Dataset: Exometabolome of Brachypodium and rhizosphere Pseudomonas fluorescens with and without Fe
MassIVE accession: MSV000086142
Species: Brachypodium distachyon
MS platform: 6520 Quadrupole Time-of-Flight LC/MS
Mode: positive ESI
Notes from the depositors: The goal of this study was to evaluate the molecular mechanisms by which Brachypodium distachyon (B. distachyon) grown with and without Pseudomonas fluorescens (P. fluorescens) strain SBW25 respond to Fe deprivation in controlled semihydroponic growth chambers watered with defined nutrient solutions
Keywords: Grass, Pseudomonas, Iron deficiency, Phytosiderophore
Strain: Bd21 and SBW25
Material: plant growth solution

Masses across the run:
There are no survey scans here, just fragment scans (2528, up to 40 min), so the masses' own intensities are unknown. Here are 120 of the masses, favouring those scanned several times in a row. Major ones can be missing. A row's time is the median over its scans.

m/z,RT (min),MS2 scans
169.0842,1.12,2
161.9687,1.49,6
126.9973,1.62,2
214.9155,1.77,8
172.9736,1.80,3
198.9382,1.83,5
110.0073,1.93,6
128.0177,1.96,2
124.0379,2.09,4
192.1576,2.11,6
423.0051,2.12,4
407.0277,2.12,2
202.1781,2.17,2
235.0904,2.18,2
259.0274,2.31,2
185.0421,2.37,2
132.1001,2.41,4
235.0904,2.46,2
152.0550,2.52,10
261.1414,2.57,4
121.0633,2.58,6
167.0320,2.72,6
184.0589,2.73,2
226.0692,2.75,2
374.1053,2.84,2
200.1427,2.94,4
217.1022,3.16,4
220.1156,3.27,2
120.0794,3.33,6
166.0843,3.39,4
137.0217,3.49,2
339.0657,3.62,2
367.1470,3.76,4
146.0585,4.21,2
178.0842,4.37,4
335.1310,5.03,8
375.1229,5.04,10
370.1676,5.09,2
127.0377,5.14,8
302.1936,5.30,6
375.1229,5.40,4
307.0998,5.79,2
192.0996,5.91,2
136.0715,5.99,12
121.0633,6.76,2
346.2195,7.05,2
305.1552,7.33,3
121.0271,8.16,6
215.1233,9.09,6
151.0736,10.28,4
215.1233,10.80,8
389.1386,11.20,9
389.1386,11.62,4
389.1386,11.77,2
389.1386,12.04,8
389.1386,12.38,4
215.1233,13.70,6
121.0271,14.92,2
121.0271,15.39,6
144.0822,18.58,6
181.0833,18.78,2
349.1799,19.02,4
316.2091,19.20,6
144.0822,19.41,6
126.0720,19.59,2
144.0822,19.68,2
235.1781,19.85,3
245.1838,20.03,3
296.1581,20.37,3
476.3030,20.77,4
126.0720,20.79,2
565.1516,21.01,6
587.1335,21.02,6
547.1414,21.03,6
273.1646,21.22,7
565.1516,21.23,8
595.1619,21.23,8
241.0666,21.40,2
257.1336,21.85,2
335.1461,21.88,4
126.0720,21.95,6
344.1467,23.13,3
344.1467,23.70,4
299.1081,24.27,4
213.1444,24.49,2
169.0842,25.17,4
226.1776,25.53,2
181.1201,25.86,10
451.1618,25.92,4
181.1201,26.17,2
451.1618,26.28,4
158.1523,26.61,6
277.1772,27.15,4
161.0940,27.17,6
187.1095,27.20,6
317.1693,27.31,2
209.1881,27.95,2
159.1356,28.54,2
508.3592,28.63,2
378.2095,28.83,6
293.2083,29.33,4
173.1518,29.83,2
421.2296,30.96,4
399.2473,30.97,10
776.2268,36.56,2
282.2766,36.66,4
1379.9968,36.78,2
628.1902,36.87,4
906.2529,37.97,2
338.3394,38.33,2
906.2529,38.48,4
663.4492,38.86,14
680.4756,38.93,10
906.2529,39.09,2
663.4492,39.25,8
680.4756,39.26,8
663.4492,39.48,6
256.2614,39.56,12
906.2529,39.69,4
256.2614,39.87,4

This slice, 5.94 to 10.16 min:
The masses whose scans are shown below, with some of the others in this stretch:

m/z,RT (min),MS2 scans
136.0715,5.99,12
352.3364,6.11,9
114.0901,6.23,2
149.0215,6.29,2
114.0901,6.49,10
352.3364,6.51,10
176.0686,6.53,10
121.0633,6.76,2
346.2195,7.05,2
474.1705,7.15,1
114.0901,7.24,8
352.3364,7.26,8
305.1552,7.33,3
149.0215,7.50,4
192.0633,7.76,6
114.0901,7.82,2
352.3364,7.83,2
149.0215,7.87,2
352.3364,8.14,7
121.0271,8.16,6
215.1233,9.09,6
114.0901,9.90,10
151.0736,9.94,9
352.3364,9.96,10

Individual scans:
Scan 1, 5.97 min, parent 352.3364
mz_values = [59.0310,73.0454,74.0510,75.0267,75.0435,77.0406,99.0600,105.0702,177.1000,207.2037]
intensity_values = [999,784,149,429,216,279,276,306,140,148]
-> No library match. No confident formula. Low-mass fragments fit 75.0435 C3H7O2+.

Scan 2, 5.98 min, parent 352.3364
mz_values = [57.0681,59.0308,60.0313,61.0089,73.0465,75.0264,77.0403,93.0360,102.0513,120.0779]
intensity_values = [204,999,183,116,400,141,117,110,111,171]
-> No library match. No confident formula.

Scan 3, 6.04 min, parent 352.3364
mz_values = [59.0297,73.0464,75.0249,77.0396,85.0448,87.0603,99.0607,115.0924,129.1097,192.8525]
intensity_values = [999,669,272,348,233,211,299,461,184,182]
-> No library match. No confident formula.

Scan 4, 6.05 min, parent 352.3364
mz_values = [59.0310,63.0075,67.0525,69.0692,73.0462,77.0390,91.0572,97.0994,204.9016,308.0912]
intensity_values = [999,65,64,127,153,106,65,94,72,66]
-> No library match. No confident formula. Low-mass fragments fit 97.0994 C7H13+, 77.0390 C6H5+, 69.0692 C5H9+.

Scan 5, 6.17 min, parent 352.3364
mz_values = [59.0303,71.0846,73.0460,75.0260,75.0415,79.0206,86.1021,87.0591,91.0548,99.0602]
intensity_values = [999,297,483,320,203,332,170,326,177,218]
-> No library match. No confident formula. Low-mass fragments fit 71.0846 C5H11+.

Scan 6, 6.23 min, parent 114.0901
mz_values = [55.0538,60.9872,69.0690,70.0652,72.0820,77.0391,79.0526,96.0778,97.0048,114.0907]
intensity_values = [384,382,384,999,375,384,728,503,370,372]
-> Ion C6H12NO+, likely [M+H]+ of C6H11NO; structure open.
Chance of each structure:
- Caprolactam, OC1=NCCCCC1 as [M+H]+: 0.15
- Leucine, CC(C)CC(N)C(=O)O as [M+H-H2O]+: 0.07
- not listed: 0.78
Peak formulas, by exact mass:
- 114.0907 C6H12NO+ precursor
- 79.0526 C6H7+ (H2O + NH3 lost)
- 70.0652 C4H8N+ (C2H4O lost)
- 69.0690 C5H9+ (CH3NO lost)
- 55.0538 C4H7+ (C2H5NO lost)

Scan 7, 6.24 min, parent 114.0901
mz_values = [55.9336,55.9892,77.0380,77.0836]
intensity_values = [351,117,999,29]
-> Ion formula probably C6H12NO+. Much of the strong signal is not assigned to this ion.

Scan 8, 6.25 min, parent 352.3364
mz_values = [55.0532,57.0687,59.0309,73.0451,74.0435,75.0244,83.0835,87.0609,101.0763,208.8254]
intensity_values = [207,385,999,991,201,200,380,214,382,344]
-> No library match. No confident formula. Low-mass fragments fit 57.0687 C4H9+, 55.0532 C4H7+.

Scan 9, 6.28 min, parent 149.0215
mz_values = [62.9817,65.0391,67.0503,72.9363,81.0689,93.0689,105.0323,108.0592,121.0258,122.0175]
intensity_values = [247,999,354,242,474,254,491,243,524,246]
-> Ion formula probably C8H5O3+. Much of the strong signal is not assigned to this ion.

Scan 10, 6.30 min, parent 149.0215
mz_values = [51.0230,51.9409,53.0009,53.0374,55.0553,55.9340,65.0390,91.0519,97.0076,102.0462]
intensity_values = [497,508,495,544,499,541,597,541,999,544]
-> Ion formula probably C8H5O3+. This scan alone may not settle the call.

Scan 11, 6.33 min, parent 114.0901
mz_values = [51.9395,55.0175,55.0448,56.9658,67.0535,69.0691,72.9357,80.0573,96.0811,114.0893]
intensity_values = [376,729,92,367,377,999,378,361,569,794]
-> The ion is C6H12NO+.
Peak formulas, by exact mass:
- 114.0893 C6H12NO+ precursor
- 69.0691 C5H9+ (CH3NO lost)
- 67.0535 C5H7+ (CH5NO lost)
- 55.0175 C3H3O+ (C3H9N lost)

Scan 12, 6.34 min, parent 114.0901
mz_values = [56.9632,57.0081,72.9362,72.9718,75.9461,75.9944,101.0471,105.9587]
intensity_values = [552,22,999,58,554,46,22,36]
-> The ion is C6H12NO+. This scan alone may not settle the call. Much of the strong signal is not assigned to this ion.

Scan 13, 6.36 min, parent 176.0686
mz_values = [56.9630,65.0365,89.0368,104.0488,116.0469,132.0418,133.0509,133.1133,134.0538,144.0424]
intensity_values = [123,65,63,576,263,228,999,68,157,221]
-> Ion formula probably C10H10NO2+.
Peak formulas, by exact mass:
- 144.0424 C9H6NO+ (CH4O lost)
- 133.0509 C8H7NO+•
- 104.0488 C7H6N+ (C3H4O2 lost)
- 89.0368 C7H5+ (C3H5NO2 lost)

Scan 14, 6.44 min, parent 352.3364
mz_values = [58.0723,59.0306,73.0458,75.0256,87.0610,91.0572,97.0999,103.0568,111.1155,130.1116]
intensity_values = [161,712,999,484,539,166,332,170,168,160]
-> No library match. No confident formula. Low-mass fragments fit 111.1155 C8H15+, 97.0999 C7H13+.

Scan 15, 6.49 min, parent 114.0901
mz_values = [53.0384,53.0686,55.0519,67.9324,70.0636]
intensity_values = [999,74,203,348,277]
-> Ion C6H12NO+, likely [M+H]+ of C6H11NO; structure open.
Chance of each structure for C6H11NO [M+H]+:
- Caprolactam, OC1=NCCCCC1: 0.14
- not listed: 0.86
Peak formulas, by exact mass:
- 70.0636 C4H8N+ (C2H4O lost)
- 53.0384 C4H5+ (C2H7NO lost)

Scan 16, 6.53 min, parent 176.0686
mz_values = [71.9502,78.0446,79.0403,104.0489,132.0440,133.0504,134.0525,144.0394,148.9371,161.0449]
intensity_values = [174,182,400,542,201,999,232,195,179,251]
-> Ion C10H10NO2+, likely [M+H]+ of C10H9NO2; structure open.
Chance of each structure for C10H9NO2 [M+H]+:
- 4-methoxy-2h-isoquinolin-1-one, COc1c[nH]c(=O)c2ccccc12: 0.15
- not listed: 0.85
Peak formulas, by exact mass:
- 161.0449 C9H7NO2+•
- 133.0504 C8H7NO+•
- 132.0440 C8H6NO+ (C2H4O lost)
- 104.0489 C7H6N+ (C3H4O2 lost)
- 79.0403 C5H5N+•

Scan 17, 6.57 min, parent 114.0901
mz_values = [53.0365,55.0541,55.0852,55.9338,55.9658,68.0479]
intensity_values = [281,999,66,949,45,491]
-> Ion C6H12NO+, likely [M+H]+ of C6H11NO; structure open.
Chance of each structure for C6H13NO2 [M+H-H2O]+:
- Norleucine, CCCCC(N)C(=O)O: 0.14
- not listed: 0.86
Peak formulas, by exact mass:
- 68.0479 C4H6N+ (C2H6O lost)
- 55.0541 C4H7+ (C2H5NO lost)

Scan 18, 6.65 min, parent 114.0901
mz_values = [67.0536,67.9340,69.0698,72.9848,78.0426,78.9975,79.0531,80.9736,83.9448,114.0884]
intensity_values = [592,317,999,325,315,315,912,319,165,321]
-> The ion is C6H12NO+.
Peak formulas, by exact mass:
- 79.0531 C6H7+ (H2O + NH3 lost)
- 69.0698 C5H9+ (CH3NO lost)
- 67.0536 C5H7+ (CH5NO lost)

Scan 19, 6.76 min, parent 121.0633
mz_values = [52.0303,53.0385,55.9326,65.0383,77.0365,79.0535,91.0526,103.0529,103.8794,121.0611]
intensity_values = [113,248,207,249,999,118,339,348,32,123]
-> The ion is C8H9O+. This scan alone may not settle the call.
Peak formulas, by exact mass:
- 103.0529 C8H7+ (H2O lost)
- 91.0526 C7H7+ (CH2O lost)
- 79.0535 C6H7+ (C2H2O lost)
- 65.0383 C5H5+ (C3H4O lost)
- 53.0385 C4H5+ (C4H4O lost)

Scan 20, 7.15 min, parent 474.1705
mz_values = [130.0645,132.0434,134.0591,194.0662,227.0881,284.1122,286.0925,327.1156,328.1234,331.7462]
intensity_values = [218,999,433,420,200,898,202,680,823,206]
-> Ion formula probably C20H24N7O7+.
Chance of each structure for C20H23N7O7 [M+H]+:
- Folinic acid, Nc1nc(=O)c2c([nH]1)NCC(CNc1ccc(C(=O)NC(CCC(=O)O)C(=O)O)cc1)N2C=O: 0.32
- 10-Formyltetrahydrofolate, Nc1nc2c(c(=O)[nH]1)NC(CN(C=O)c1ccc(C(=O)NC(CCC(=O)O)C(=O)O)cc1)CN2: 0.14
- CN1C(=O)c2nc(N)nc(=O)n2CC1CNc1ccc(C(=O)NC(CCC(=O)O)C(=O)O)cc1: 0.08
- N=c1nc(O)c2c([nH]1)N=CC(CNc1ccc(C(=O)NC(CCC(=O)O)C(=O)O)cc1)N2CO: 0.04
- not listed: 0.42
Peak formulas, by exact mass:
- 328.1234 C12H18N5O6+ (C8H6N2O lost)
- 194.0662 C7H8N5O2+
- 134.0591 C8H8NO+
- 132.0434 C8H6NO+
- 130.0645 C9H8N+

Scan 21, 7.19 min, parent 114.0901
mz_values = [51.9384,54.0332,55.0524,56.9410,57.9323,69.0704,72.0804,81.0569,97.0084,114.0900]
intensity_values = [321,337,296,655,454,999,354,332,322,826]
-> Ion C6H12NO+, likely [M+H]+ of C6H11NO; structure open.

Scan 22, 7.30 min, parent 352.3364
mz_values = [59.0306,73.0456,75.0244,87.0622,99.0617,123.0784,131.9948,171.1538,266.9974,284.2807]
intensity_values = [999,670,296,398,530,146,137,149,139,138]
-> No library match. No confident formula.

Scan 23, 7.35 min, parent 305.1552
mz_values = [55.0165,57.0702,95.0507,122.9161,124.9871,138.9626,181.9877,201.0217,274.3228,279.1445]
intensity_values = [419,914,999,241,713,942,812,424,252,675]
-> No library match. No confident formula. Low-mass fragments fit 57.0702 C4H9+, 55.0165 C3H3O+.

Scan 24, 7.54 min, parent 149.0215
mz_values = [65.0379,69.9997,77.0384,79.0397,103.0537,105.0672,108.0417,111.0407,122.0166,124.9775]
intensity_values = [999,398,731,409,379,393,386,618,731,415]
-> Ion formula probably C8H5O3+. This scan alone may not settle the call. Much of the strong signal is not assigned to this ion.

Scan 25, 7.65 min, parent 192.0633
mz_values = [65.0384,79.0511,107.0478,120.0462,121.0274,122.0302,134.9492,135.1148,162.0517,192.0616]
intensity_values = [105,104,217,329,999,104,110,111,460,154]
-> Ion formula probably C10H10NO3+. This scan alone may not settle the call.

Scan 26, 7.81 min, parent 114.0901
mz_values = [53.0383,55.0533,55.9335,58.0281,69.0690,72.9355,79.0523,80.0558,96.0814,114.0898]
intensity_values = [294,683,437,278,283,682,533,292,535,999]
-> Ion C6H12NO+, likely [M+H]+ of C6H11NO; structure open.

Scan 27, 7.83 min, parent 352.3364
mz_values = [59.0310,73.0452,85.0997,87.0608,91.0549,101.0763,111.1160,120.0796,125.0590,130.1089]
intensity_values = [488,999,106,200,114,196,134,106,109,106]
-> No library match. No confident formula. Low-mass fragments fit 125.0590 C7H9O2+, 120.0796 C8H10N+, 111.1160 C8H15+, 85.0997 C6H13+.

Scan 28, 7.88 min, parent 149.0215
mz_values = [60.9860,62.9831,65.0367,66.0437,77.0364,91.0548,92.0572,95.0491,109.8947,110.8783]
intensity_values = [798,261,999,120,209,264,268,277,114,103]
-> Ion formula probably C8H5O3+. Much of the strong signal is not assigned to this ion.

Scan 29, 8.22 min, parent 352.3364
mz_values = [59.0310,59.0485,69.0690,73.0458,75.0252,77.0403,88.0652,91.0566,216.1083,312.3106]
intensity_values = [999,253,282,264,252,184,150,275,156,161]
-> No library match. No confident formula. Low-mass fragments fit 69.0690 C5H9+, 59.0485 C3H7O+.

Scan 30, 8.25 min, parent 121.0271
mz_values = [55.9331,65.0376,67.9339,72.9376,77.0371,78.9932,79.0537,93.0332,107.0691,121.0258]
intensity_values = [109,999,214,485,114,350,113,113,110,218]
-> The ion is C7H5O2+. Much of the strong signal is not assigned to this ion.

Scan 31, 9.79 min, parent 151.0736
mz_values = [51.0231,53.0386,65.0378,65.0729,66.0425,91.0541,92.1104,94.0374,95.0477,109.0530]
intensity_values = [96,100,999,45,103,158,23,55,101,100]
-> The ion is C9H11O2+.
Peak formulas, by exact mass:
- 95.0477 C6H7O+ (C3H4O lost)
- 91.0541 C7H7+ (C2H4O2 lost)
- 65.0378 C5H5+ (C4H6O2 lost)
- 53.0386 C4H5+ (C5H6O2 lost)
- 51.0231 C4H3+ (C5H8O2 lost)

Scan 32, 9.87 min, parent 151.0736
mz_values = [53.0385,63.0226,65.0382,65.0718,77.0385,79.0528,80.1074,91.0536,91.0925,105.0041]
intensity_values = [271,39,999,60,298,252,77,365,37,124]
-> The ion is C9H11O2+.
Peak formulas, by exact mass:
- 91.0536 C7H7+ (C2H4O2 lost)
- 79.0528 C6H7+ (C3H4O2 lost)
- 77.0385 C6H5+ (C3H6O2 lost)
- 65.0382 C5H5+ (C4H6O2 lost)
- 53.0385 C4H5+ (C5H6O2 lost)

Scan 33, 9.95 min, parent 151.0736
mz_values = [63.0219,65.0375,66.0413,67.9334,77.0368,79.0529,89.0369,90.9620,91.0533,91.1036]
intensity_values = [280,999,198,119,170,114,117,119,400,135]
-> The ion is C9H11O2+.
Peak formulas, by exact mass:
- 91.0533 C7H7+ (C2H4O2 lost)
- 89.0369 C7H5+ (C2H6O2 lost)
- 79.0529 C6H7+ (C3H4O2 lost)
- 65.0375 C5H5+ (C4H6O2 lost)
- 63.0219 C5H3+ (C4H8O2 lost)

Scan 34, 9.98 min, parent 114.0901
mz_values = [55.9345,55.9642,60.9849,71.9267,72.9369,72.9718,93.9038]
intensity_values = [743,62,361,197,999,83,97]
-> Likely inorganic or metal-containing ion.

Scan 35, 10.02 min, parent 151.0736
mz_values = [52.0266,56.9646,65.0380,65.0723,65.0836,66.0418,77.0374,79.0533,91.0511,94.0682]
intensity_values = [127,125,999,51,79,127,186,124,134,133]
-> Ion C9H11O2+, likely [M+H]+ of C9H10O2; structure open. This scan alone may not settle the call.
Peak formulas, by exact mass:
- 79.0533 C6H7+ (C3H4O2 lost)
- 77.0374 C6H5+ (C3H6O2 lost)
- 65.0380 C5H5+ (C4H6O2 lost)

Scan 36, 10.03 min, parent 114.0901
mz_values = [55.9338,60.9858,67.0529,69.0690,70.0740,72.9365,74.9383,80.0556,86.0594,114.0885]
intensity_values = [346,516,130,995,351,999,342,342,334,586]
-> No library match. No confident formula. Losses from the precursor: C2H4 to 86.0594, CH3NO to 69.0690. Low-mass fragments fit 86.0594 C4H8NO+, 69.0690 C5H9+, 67.0529 C5H7+.

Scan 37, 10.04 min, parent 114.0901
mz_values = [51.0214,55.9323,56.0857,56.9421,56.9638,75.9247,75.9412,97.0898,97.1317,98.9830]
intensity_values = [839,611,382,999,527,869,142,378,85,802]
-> Ion formula probably C6H12NO+. This scan alone may not settle the call. Much of the strong signal is not assigned to this ion.

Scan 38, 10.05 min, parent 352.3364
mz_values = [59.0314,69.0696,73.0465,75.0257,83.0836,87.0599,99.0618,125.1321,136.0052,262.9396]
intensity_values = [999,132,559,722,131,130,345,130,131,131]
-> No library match. No confident formula. Low-mass fragments fit 125.1321 C9H17+, 69.0696 C5H9+.

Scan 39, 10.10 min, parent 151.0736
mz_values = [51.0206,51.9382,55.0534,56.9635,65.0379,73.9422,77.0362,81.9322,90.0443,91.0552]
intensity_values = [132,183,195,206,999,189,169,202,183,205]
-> Ion C9H11O2+, likely [M+H]+ of C9H10O2; structure open.

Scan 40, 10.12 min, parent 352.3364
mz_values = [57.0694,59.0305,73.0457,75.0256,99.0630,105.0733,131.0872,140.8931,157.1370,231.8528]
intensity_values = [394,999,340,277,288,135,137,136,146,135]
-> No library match. No confident formula. Low-mass fragments fit 57.0694 C4H9+.

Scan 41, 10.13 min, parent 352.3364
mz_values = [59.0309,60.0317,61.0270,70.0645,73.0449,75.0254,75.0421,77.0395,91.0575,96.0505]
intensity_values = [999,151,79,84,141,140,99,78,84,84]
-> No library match. No confident formula. Low-mass fragments fit 70.0645 C4H8N+, 61.0270 C2H5O2+.

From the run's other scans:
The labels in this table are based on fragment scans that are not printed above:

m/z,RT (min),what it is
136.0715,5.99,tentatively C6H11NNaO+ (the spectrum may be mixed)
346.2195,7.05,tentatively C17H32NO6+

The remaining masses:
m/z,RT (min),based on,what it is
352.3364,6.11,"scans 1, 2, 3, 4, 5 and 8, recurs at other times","unknown (perhaps background, or a peak's tail)"
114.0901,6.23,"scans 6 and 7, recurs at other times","probably C6H11NO [M+H]+ (perhaps background, or a peak's tail)"
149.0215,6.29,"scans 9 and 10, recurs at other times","tentatively C8H5O3+ (the spectrum may be mixed) (perhaps background, or a peak's tail)"
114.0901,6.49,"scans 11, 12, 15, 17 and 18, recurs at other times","probably C6H11NO [M+H]+ (perhaps background, or a peak's tail)"
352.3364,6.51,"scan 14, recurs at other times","unknown (perhaps background, or a peak's tail)"
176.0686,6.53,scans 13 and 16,probably C10H9NO2 [M+H]+
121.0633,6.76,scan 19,probably C8H9O+
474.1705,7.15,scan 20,tentatively C20H24N7O7+
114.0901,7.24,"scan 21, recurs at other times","probably C6H11NO [M+H]+ (perhaps background, or a peak's tail)"
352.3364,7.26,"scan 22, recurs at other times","unknown (perhaps background, or a peak's tail)"
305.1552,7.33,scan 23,unknown
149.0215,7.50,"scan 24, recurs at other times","tentatively C8H5O3+ (the spectrum may be mixed) (perhaps background, or a peak's tail)"
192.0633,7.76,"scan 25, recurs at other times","tentatively C10H10NO3+ (perhaps background, or a peak's tail)"
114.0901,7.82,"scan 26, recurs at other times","probably C6H11NO [M+H]+ (perhaps background, or a peak's tail)"
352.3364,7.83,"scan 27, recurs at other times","unknown (perhaps background, or a peak's tail)"
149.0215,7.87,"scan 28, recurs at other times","tentatively C8H5O3+ (the spectrum may be mixed) (perhaps background, or a peak's tail)"
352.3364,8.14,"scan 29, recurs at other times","unknown (perhaps background, or a peak's tail)"
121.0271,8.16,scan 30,probably C7H5O2+ (the spectrum may be mixed)
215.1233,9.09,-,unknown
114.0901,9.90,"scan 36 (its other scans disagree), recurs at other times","unknown (perhaps background, or a peak's tail)"
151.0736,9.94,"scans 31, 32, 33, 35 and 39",probably C9H10O2 [M+H]+
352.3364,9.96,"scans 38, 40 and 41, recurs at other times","unknown (perhaps background, or a peak's tail)"